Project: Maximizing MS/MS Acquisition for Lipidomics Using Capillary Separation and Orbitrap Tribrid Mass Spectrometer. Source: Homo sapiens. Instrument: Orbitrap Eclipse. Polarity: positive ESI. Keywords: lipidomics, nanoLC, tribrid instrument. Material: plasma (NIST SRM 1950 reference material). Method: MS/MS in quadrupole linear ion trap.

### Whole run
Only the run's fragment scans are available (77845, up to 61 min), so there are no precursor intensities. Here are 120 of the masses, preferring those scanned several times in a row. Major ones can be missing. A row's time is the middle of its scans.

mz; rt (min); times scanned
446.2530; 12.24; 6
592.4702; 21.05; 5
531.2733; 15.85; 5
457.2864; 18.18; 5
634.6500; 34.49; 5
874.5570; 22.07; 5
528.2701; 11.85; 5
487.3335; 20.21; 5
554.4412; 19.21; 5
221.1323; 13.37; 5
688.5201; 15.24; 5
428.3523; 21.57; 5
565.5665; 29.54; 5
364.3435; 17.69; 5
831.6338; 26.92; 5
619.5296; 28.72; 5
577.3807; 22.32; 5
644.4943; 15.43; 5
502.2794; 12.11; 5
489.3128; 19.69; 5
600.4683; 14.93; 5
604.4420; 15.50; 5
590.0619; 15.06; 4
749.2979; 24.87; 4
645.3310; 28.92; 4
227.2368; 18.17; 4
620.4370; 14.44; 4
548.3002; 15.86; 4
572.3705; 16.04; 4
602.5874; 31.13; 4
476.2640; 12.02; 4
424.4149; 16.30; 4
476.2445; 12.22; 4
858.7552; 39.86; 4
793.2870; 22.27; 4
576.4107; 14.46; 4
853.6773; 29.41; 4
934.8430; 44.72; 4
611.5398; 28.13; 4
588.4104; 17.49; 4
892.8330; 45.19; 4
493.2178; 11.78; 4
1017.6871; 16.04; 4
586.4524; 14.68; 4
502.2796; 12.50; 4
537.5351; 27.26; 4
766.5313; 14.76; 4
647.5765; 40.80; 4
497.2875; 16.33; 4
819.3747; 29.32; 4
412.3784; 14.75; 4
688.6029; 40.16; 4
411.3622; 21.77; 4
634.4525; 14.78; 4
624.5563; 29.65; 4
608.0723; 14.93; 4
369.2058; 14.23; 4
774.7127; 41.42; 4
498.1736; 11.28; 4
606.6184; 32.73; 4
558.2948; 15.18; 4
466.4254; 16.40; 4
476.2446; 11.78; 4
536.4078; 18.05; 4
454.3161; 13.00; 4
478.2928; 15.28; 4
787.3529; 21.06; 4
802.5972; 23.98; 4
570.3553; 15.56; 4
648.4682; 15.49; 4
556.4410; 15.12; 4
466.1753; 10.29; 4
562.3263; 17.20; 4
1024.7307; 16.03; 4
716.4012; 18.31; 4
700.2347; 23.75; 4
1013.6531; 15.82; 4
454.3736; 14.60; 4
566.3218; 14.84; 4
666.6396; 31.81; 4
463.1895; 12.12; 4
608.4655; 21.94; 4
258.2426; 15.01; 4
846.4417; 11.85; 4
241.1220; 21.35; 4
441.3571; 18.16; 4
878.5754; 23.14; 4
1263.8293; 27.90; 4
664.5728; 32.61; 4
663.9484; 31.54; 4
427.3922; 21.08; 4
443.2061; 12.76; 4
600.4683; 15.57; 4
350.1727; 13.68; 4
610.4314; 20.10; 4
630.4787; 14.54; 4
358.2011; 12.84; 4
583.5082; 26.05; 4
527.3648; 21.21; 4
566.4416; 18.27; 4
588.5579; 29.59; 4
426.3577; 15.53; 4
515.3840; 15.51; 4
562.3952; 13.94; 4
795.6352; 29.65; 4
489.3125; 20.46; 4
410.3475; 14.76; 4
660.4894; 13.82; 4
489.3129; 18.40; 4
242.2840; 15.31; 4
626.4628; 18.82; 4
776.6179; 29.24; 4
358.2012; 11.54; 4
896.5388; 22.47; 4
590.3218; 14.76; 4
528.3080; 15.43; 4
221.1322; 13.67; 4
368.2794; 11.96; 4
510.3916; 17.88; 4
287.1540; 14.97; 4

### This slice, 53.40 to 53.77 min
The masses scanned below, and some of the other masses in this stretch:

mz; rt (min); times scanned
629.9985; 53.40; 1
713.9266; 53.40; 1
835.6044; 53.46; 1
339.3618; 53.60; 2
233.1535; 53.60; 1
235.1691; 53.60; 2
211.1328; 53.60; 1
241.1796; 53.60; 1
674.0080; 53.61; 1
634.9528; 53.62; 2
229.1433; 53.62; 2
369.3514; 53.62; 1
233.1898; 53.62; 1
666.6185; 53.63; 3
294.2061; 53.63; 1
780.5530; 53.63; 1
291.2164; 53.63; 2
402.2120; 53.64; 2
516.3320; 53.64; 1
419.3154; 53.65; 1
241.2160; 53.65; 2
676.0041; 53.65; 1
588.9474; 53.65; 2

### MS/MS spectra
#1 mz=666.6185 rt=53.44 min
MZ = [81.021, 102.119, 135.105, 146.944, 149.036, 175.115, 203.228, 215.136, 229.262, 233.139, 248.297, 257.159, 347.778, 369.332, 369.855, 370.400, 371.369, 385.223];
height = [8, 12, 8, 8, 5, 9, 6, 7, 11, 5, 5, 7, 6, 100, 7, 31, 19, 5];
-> Ion formula probably C45H80NO2+. A better scan would help confirm this. Much of the strong signal is not assigned to this ion.

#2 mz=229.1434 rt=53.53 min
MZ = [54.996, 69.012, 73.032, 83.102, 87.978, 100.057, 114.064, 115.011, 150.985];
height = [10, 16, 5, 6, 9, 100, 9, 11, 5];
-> Ion formula probably C12H21O4+. Another ion of the same compound would help confirm this. Much of the strong signal is not assigned to this ion.

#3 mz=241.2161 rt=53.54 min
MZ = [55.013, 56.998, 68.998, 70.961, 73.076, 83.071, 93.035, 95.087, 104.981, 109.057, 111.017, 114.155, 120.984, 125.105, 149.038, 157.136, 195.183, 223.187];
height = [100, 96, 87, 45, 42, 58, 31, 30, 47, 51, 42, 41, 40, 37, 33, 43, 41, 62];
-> Ion formula probably C15H29O2+. Much of the strong signal is not assigned to this ion.

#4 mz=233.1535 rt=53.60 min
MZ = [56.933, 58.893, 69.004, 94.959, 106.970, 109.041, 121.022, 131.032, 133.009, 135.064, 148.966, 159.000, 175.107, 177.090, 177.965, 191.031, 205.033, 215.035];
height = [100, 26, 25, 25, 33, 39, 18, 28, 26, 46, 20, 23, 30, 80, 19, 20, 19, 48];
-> Ion formula probably C15H21O2+.

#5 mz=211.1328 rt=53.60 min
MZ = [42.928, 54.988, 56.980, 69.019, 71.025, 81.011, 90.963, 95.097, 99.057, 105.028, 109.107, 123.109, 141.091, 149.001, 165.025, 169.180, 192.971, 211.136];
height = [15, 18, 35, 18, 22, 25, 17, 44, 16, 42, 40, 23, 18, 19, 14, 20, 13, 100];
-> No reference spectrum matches. No formula scored well.

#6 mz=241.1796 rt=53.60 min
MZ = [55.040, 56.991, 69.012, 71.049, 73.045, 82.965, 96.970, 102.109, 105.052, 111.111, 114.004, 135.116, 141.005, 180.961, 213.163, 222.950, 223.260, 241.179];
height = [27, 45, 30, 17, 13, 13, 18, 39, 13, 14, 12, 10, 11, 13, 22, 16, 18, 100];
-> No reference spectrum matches. No formula scored well.

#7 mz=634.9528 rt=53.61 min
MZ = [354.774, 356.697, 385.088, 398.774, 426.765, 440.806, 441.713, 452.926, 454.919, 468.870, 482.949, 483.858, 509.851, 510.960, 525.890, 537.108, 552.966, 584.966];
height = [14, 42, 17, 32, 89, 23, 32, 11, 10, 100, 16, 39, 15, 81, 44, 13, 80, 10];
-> Reads as inorganic or metal-containing ion.

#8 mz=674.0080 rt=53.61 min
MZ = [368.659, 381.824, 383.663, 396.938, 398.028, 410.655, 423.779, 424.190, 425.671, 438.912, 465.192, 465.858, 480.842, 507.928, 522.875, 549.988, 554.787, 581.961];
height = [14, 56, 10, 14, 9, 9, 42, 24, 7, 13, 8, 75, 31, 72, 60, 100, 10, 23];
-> Reads as inorganic or metal-containing ion.

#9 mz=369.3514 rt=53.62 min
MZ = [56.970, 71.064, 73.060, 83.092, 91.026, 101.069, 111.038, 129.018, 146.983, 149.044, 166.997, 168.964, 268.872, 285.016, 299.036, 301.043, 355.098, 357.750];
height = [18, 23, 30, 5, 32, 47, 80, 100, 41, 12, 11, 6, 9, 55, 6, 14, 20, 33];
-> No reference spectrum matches. No formula scored well.

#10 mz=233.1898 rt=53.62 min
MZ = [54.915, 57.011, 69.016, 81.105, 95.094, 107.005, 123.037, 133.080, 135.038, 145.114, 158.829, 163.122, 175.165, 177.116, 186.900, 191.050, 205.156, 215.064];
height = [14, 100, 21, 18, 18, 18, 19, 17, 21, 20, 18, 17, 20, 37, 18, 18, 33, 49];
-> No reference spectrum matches. No formula scored well.

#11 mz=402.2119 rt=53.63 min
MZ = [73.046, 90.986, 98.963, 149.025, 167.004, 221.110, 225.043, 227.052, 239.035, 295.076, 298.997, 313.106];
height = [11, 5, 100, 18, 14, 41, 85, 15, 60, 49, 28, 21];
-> Reads as siloxane background ion. A better scan would help confirm this.

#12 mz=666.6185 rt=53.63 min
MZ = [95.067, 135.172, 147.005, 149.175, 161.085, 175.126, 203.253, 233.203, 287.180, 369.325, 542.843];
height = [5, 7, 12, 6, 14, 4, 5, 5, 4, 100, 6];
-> Ion formula probably C45H80NO2+. A better scan would help confirm this. Much of the strong signal is not assigned to this ion.

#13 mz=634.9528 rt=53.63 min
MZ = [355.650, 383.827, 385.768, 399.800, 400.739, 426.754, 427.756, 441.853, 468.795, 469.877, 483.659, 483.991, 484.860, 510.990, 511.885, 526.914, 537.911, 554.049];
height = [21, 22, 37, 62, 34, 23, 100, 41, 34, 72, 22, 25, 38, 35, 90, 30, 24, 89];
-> Reads as inorganic or metal-containing ion.

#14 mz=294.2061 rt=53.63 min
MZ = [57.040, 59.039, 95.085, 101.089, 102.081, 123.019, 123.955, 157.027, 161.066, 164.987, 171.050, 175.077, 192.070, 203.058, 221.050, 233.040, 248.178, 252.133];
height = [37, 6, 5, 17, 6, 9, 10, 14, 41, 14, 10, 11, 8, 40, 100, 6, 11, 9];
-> Ion formula probably C17H28NO3+. Much of the strong signal is not assigned to this ion.

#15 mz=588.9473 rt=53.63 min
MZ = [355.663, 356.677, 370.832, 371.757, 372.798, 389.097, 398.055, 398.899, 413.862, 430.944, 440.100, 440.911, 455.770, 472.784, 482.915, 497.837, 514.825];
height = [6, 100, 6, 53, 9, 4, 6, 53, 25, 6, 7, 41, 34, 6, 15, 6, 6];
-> Reads as inorganic or metal-containing ion.

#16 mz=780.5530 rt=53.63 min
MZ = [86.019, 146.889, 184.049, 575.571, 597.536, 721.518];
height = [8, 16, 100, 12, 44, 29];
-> Ion formula probably C44H79NO8P+. Likely class: Glycerophospholipids.
Annotated peaks: 597.536 = C37H74O3P+ (C7H5NO5 lost)

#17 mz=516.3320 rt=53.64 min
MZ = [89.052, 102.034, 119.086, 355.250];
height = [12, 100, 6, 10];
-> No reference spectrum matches. Formula candidates: C30H46NO6+ 0.38.

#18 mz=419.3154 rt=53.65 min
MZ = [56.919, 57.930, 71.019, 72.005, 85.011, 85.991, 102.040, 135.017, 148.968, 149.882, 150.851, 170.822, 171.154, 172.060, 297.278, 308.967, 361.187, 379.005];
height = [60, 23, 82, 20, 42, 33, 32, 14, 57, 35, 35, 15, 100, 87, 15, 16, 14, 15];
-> Ion formula probably C26H43O4+. Much of the strong signal is not assigned to this ion.

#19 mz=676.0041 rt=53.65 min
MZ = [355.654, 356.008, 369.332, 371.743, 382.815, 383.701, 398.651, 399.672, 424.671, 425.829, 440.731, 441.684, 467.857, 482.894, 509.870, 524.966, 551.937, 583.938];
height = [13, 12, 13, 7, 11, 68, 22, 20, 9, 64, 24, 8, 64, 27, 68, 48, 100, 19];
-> Reads as inorganic or metal-containing ion.

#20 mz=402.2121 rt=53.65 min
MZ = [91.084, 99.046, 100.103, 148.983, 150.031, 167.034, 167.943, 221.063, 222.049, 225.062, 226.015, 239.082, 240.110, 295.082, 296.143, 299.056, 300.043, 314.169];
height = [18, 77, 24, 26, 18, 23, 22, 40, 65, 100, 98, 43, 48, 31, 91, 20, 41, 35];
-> Ion formula probably C19H32NO8+. Much of the strong signal is not assigned to this ion.

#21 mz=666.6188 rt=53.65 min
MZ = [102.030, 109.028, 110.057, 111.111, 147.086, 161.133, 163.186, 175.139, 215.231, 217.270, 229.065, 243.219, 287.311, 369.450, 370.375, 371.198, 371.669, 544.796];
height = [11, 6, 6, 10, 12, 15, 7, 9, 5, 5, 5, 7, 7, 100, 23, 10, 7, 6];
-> Ion formula probably C45H80NO2+. A better scan would help confirm this. Much of the strong signal is not assigned to this ion.

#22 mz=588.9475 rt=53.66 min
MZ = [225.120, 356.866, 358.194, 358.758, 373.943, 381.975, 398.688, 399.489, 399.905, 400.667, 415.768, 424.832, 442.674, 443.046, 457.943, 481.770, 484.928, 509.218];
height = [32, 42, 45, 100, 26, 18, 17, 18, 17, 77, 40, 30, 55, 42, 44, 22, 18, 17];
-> Reads as inorganic or metal-containing ion.

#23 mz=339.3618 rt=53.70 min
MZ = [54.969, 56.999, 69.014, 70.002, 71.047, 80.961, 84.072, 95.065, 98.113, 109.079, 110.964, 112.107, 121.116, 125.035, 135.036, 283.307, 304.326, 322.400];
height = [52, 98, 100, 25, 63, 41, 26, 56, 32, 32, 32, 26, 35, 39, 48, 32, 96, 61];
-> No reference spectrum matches. No formula scored well.

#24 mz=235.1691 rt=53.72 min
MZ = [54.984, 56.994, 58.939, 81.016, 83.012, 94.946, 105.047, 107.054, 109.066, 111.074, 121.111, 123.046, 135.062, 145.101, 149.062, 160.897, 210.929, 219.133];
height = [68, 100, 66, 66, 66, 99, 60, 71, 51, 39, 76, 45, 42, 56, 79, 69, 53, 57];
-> Ion formula probably C15H23O2+. Much of the strong signal is not assigned to this ion.

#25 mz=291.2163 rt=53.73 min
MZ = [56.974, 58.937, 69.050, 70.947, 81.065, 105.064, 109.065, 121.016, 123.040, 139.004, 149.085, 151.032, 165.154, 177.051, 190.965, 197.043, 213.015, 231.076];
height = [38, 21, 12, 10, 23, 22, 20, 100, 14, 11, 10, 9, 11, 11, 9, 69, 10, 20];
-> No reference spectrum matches. No formula scored well.

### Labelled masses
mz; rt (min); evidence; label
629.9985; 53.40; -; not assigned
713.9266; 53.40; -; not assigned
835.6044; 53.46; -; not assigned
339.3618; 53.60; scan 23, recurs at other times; not assigned (perhaps background, or a peak's tail)
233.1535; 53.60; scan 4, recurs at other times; tentatively C15H21O2+ (perhaps background, or a peak's tail)
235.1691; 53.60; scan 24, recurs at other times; tentatively C15H23O2+ (the spectrum may be mixed) (perhaps background, or a peak's tail)
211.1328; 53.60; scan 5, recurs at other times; not assigned (perhaps background, or a peak's tail)
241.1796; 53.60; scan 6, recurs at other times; not assigned (perhaps background, or a peak's tail)
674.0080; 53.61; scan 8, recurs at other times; probably an inorganic or metal-containing ion (perhaps background, or a peak's tail)
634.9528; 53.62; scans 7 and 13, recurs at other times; probably an inorganic or metal-containing ion (perhaps background, or a peak's tail)
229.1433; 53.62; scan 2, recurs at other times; tentatively C12H21O4+ (the spectrum may be mixed) (perhaps background, or a peak's tail)
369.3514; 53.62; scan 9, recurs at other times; not assigned (perhaps background, or a peak's tail)
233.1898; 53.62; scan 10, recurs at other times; not assigned (perhaps background, or a peak's tail)
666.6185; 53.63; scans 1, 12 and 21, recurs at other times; tentatively C45H80NO2+ (the spectrum may be mixed) (perhaps background, or a peak's tail)
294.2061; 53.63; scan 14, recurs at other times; tentatively C17H28NO3+ (the spectrum may be mixed) (perhaps background, or a peak's tail)
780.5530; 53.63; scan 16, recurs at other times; tentatively C44H79NO8P+ (perhaps background, or a peak's tail)
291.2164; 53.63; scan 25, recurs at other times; not assigned (perhaps background, or a peak's tail)
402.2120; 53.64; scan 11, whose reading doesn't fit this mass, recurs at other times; not assigned (perhaps background, or a peak's tail)
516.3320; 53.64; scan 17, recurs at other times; not assigned (perhaps background, or a peak's tail)
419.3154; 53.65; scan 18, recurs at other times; tentatively C26H43O4+ (the spectrum may be mixed) (perhaps background, or a peak's tail)
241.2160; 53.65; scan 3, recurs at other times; tentatively C15H29O2+ (the spectrum may be mixed) (perhaps background, or a peak's tail)
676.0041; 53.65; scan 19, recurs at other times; probably an inorganic or metal-containing ion (perhaps background, or a peak's tail)
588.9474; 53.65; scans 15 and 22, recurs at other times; probably an inorganic or metal-containing ion (perhaps background, or a peak's tail)